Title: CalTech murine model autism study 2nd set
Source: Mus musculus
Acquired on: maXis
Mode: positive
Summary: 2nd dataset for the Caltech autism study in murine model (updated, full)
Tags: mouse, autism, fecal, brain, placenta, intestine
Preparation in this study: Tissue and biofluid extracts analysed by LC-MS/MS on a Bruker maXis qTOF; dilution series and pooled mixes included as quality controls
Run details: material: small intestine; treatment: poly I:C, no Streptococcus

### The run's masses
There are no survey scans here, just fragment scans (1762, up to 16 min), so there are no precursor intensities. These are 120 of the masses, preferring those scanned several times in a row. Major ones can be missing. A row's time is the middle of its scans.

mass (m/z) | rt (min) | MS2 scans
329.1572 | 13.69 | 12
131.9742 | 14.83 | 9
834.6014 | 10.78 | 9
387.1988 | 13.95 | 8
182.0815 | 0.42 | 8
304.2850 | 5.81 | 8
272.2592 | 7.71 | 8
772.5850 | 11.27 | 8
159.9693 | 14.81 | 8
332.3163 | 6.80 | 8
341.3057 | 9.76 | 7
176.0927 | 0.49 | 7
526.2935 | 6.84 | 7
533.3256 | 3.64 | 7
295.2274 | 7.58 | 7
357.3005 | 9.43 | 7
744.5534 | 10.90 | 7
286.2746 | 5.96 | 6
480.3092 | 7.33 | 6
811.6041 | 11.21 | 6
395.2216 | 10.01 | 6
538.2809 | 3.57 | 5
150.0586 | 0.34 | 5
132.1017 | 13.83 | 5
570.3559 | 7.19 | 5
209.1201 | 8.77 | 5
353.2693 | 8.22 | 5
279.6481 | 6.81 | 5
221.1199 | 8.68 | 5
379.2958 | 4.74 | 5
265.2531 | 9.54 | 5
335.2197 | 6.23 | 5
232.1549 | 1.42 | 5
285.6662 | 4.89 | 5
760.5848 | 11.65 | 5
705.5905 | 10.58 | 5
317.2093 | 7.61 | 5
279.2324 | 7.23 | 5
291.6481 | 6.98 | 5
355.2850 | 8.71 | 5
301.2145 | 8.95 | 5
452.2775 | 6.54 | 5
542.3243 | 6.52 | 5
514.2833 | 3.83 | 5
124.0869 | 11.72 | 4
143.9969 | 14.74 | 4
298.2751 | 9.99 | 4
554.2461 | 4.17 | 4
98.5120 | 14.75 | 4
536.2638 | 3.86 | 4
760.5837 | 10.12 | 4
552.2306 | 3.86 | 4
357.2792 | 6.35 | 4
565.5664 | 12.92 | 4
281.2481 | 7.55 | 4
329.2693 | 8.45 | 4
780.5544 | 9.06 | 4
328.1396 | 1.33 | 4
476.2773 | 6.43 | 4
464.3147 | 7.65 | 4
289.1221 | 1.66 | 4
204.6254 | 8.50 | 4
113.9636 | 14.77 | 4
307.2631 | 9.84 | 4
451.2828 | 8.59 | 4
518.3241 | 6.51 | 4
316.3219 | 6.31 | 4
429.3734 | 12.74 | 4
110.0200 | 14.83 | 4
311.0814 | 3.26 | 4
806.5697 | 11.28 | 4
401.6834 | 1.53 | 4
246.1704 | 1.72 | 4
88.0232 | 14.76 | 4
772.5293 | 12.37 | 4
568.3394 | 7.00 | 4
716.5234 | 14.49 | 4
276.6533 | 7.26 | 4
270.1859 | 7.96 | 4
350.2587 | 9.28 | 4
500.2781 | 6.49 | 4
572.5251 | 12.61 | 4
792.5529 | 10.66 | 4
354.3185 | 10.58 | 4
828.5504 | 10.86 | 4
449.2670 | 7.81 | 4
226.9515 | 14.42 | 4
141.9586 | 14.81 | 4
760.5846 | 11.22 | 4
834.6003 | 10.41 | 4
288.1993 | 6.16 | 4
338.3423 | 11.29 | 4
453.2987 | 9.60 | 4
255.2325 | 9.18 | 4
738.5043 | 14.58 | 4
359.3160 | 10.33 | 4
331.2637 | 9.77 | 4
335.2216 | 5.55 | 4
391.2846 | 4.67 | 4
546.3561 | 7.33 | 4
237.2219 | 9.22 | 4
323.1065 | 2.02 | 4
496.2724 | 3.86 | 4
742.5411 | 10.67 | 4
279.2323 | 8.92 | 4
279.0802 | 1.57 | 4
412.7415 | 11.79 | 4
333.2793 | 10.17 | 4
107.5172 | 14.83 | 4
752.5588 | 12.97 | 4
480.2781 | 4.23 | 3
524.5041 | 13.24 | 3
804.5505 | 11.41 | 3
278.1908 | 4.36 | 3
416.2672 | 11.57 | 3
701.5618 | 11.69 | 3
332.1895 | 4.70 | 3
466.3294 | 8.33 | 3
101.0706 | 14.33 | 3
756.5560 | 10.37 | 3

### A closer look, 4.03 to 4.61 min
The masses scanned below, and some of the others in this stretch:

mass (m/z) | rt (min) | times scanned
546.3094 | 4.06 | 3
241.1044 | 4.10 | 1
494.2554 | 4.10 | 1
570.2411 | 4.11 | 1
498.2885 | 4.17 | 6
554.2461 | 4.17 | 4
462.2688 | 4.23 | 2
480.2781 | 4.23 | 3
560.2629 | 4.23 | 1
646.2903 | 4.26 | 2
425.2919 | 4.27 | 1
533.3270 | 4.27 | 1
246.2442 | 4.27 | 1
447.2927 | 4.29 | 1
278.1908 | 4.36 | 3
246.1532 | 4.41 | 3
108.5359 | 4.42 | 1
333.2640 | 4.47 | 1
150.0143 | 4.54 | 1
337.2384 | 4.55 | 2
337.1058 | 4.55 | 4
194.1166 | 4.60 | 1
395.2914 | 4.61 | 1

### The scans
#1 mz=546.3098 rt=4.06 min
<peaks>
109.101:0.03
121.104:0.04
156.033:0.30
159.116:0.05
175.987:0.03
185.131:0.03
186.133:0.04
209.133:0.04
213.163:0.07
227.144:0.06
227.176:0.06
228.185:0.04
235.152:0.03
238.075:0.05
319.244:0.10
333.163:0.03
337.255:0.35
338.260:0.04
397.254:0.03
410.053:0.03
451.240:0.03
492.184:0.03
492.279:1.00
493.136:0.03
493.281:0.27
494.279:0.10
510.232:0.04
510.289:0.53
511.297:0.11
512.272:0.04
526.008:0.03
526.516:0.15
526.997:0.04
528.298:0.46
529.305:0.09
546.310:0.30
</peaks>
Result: [M+H]+ of C27H47NO8S; a weak lead is CC(CCC(=O)NC(CO)CS(=O)(=O)O)C1CCC2C3C(O)CC4CC(O)CCC4(C)C3CC(O)C12C or something close to it. Class: Steroids and steroid derivatives.
Possible structures for C27H47NO8S [M+H]+ (probability): 0.30 CC(CCC(=O)NC(CO)CS(=O)(=O)O)C1CCC2C3C(O)CC4CC(O)CCC4(C)C3CC(O)C12C; 0.06 CC(CCC(=O)NCC(O)CS(=O)(=O)O)C1CCC2C3C(O)CC4CC(O)CCC4(C)C3CC(O)C12C (in silico); 0.64 something else
Peaks: 156.033 = C3H10NO4S+; 159.116 = C12H15+; 213.163 = C16H21+; 227.144 = C16H19O+; 238.075 = C8H16NO5S+; 492.279 = C27H42NO5S+; 494.279 = C23H44NO8S+; 510.289 = C27H44NO6S+; 511.297 = C27H45NO6S+•; 528.298 = C27H46NO7S+; 546.310 = C27H48NO8S+ (precursor)

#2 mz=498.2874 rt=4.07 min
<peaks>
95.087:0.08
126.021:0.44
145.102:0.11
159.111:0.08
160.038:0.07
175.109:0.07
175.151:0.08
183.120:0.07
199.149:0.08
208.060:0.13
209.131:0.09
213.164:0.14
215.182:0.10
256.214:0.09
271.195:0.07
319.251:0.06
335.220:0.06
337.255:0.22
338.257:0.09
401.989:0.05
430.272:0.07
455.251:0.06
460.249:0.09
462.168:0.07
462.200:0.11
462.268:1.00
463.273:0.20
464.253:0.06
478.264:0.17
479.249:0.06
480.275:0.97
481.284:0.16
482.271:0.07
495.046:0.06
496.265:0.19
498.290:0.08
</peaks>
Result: The ion is C26H44NO6S+.

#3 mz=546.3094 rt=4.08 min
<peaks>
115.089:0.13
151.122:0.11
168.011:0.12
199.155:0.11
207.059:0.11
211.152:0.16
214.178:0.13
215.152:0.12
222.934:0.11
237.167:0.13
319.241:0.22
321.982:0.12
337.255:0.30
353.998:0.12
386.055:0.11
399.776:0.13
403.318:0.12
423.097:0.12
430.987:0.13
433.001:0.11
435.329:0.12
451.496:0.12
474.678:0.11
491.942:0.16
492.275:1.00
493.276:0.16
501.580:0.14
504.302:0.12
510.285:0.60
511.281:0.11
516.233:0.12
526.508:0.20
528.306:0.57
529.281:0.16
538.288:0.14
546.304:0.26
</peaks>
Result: Ion formula probably C27H48NO8S+.

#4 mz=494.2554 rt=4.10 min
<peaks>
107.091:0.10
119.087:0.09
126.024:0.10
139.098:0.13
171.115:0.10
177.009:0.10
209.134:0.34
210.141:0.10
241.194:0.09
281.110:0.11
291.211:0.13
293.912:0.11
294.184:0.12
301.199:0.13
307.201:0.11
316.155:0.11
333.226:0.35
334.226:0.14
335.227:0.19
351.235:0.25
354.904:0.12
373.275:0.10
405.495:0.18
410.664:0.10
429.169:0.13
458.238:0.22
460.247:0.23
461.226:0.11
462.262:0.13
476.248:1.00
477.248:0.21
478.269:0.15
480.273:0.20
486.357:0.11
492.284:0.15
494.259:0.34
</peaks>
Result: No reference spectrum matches. Formula: undetermined. Fragments with one fitting formula: 139.098 C6H11N4+.

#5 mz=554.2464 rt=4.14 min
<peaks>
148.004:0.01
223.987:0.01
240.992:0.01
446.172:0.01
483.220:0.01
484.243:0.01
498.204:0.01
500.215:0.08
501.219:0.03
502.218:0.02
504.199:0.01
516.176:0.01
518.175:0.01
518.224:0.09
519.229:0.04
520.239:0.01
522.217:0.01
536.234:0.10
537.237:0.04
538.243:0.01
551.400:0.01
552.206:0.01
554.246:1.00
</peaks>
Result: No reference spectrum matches. Formula: undetermined. Losses from the precursor: H2O to 536.234, 2 H2O to 518.224, 3 H2O to 500.215.

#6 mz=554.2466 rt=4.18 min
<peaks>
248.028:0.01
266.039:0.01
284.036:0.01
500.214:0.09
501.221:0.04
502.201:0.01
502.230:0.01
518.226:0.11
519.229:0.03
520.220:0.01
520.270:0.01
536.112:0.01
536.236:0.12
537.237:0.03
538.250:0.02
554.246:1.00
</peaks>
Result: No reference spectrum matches. Formula: undetermined. Losses from the precursor: H2O to 536.236, 2 H2O to 518.226, 3 H2O to 500.214.

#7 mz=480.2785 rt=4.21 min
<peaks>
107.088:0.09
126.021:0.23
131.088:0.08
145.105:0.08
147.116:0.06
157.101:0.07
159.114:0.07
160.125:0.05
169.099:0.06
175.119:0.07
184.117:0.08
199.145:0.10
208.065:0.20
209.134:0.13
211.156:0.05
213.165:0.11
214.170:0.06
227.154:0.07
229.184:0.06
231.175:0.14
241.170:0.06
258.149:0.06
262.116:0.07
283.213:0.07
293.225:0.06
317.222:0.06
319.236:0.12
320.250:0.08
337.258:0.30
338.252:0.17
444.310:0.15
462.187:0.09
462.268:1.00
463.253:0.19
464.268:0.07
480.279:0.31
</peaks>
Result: The ion is C26H42NO5S+. Class: Steroids and steroid derivatives. Possibly formed in the source.
Peaks: 126.021 = C2H8NO3S+; 145.105 = C8H17S+; 157.101 = C12H13+; 208.065 = C7H14NO4S+; 231.175 = C16H23O+; 258.149 = C16H20NO2+; 338.252 = C20H36NOS+; 462.268 = C26H40NO4S+; 480.279 = C26H42NO5S+ (precursor)

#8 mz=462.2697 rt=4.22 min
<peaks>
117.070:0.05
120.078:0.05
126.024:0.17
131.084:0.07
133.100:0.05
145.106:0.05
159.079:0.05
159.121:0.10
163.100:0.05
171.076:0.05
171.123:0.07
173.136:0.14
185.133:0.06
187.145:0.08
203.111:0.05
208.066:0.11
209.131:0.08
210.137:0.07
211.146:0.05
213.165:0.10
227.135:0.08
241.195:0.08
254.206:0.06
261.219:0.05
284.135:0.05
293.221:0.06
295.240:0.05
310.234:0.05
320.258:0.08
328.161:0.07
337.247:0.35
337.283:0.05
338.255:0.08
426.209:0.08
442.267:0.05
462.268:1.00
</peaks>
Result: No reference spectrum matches. Formula: undetermined. Fragments with one fitting formula: 171.076 C7H11N2O3+, 117.070 C9H9+.

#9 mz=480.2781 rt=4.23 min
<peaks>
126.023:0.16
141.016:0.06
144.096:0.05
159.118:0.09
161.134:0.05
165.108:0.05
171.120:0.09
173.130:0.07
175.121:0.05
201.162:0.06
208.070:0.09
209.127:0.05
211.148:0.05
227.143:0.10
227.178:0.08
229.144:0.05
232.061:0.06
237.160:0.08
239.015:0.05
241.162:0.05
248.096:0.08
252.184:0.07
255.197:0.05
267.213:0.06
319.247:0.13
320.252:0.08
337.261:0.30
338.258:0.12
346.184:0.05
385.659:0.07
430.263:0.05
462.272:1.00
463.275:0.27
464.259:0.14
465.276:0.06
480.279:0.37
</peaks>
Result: Ion formula probably C26H42NO5S+. Possibly formed in the source.

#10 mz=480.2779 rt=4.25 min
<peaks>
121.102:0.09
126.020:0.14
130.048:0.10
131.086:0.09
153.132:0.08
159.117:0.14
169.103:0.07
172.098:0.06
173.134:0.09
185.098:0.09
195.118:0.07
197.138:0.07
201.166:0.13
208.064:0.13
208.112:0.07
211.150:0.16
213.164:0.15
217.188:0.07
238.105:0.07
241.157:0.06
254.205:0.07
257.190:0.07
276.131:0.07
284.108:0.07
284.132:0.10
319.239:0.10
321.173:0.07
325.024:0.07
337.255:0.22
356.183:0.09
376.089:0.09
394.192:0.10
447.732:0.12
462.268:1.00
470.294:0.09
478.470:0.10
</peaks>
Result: The ion is C26H42NO5S+. Possibly formed in the source.
Peaks: 121.102 = C9H13+; 131.086 = C10H11+; 159.117 = C12H15+; 195.118 = C15H15+; 208.064 = C7H14NO4S+; 208.112 = C15H14N+; 213.164 = C16H21+; 257.190 = C18H25O+; 284.132 = C14H22NO3S+; 321.173 = C15H29O5S+; 462.268 = C26H40NO4S+

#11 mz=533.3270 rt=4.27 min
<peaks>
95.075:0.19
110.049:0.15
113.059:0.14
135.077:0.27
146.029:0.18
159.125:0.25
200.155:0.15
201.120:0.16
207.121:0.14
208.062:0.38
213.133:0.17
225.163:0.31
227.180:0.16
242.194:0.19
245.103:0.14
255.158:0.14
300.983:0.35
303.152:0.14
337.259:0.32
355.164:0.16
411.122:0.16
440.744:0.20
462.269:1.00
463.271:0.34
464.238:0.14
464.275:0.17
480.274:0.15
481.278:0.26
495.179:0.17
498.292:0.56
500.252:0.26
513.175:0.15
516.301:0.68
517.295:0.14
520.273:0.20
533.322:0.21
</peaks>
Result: [M+NH4]+ of C26H45NO7S; a weak lead is Taurocholic acid, CC(CCC(=O)NCCS(=O)(=O)O)C1CCC2C3C(O)CC4CC(O)CCC4(C)C3CC(O)C12C or something close to it.

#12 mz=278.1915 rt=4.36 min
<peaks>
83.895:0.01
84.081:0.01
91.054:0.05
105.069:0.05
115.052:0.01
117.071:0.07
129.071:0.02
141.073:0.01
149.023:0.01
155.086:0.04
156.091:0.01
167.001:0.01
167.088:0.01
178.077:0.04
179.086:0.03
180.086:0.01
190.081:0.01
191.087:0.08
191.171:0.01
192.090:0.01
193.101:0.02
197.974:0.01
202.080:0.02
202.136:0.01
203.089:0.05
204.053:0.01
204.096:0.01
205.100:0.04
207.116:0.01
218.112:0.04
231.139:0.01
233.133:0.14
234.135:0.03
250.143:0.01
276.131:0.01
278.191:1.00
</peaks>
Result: The ion is C20H24N+. A better scan would help confirm this.
Peaks: 84.081 = C5H10N+; 91.054 = C7H7+; 117.071 = C9H9+; 129.071 = C10H9+; 155.086 = C12H11+; 179.086 = C14H11+; 191.087 = C15H11+; 193.101 = C15H13+; 205.100 = C16H13+; 207.116 = C16H15+; 233.133 = C18H17+; 278.191 = C20H24N+ (precursor)

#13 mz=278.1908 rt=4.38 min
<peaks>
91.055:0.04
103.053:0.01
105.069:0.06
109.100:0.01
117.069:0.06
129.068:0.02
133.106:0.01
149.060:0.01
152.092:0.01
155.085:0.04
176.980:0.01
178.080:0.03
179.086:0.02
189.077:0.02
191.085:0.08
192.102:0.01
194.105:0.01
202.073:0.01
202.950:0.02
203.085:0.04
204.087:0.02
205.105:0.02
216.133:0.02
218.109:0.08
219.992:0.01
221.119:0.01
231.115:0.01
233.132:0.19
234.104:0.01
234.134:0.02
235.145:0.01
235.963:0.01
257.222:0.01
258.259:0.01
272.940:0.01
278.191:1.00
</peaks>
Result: The ion is C20H24N+. Class: Dibenzocycloheptenes.
Peaks: 91.055 = C7H7+; 105.069 = C8H9+; 117.069 = C9H9+; 155.085 = C12H11+; 179.086 = C14H11+; 191.085 = C15H11+; 218.109 = C17H14+•; 233.132 = C18H17+; 278.191 = C20H24N+ (precursor)

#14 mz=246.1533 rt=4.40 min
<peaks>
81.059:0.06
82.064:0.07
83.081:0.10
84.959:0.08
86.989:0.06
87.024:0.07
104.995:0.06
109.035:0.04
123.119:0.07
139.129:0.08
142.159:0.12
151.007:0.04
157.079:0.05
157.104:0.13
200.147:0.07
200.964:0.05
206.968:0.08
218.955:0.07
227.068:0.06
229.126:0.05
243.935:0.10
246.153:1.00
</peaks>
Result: Ion formula probably C12H24NO2S+. A better scan would help confirm this.

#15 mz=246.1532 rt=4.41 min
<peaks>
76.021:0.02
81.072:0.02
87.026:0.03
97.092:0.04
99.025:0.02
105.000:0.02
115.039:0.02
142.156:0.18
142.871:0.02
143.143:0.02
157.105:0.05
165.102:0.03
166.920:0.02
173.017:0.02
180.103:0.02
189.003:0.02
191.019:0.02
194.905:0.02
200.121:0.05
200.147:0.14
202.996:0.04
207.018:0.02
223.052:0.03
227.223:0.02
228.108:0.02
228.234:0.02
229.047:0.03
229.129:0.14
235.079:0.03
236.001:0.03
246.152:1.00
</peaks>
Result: Ion formula probably C12H24NO2S+. A better scan would help confirm this.

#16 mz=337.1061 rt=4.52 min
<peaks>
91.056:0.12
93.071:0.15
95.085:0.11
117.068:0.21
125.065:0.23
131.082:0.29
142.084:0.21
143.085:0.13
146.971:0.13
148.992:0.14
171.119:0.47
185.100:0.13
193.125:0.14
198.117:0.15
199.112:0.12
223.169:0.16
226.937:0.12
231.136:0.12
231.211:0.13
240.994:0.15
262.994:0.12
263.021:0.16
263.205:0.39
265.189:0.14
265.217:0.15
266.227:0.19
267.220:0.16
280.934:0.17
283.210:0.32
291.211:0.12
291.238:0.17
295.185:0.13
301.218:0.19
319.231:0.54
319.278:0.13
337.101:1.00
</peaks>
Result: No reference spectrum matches. Formula: undetermined. Fragments with one fitting formula: 143.085 C11H11+, 131.082 C5H11N2O2+, 95.085 C7H11+.

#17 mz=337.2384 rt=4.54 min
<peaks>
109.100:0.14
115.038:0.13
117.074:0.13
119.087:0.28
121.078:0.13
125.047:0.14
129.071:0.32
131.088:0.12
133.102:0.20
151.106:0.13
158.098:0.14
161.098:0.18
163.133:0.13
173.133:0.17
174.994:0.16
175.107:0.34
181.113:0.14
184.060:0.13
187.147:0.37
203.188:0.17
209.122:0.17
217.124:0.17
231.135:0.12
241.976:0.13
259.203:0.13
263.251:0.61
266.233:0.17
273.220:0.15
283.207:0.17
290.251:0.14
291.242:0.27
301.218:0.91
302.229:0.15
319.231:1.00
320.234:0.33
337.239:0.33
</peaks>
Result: Ion formula probably C20H33O4+.

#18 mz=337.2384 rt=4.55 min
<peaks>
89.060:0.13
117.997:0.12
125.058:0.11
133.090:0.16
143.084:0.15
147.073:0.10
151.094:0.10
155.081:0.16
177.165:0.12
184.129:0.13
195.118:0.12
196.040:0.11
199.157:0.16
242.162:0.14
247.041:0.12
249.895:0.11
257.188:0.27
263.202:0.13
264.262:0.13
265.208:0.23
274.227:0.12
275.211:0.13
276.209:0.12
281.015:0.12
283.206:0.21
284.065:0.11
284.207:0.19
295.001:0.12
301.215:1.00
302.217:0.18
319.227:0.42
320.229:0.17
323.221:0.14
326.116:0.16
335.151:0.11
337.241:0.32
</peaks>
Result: C20H33O4+; most likely C20H32O4 as [M+H]+. No structure assigned.

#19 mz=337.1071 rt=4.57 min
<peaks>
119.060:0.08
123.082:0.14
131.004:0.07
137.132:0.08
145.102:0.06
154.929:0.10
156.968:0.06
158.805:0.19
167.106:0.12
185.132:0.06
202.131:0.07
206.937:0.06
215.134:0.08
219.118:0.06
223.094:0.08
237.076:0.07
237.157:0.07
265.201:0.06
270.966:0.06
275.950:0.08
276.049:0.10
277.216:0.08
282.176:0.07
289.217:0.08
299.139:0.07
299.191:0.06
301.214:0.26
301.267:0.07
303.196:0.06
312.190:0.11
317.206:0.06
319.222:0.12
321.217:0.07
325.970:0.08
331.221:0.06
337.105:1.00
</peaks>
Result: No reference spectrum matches. Formula: undetermined. Fragments with one fitting formula: 119.060 C7H7N2+.

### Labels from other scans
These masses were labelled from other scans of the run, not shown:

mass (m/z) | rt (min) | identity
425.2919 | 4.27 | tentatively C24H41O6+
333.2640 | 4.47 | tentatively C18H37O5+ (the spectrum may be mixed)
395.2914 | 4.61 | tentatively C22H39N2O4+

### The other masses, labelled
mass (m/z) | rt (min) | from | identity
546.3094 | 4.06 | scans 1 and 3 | tentatively CC(CCC(=O)NC(CO)CS(=O)(=O)O)C1CCC2C3C(O)CC4CC(O)CCC4(C)C3CC(O)C12C or an isomer, C27H47NO8S [M+H]+
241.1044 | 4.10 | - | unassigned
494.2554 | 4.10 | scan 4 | unassigned
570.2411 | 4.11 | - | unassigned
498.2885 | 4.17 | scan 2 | probably C26H44NO6S+
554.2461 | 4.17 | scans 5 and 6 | unassigned
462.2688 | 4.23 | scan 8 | unassigned
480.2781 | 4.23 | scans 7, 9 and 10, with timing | probably [M+H-2H2O]+ of the molecule that gives 533.3270 (tentatively Taurocholic acid or an isomer)
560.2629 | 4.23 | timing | probably [M+2Na-H]+ of the molecule that gives 533.3270 (tentatively Taurocholic acid or an isomer)
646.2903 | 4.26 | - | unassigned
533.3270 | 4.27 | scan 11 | tentatively Taurocholic acid or an isomer, C26H45NO7S [M+NH4]+
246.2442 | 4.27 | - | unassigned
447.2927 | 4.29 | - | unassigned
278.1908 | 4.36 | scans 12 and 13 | probably C20H24N+
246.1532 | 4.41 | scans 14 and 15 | tentatively C12H24NO2S+
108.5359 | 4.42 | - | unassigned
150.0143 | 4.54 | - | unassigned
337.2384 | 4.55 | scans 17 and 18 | probably C20H32O4 [M+H]+
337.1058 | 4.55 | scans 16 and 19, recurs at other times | unassigned (perhaps background, or a peak's tail)
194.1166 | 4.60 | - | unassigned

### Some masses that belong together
- At 4.27 min, 3 masses probably come from one molecule, tentatively Taurocholic acid or an isomer (C26H45NO7S): 533.3270 [M+NH4]+, 480.2781 [M+H-2H2O]+ and 560.2629 [M+2Na-H]+.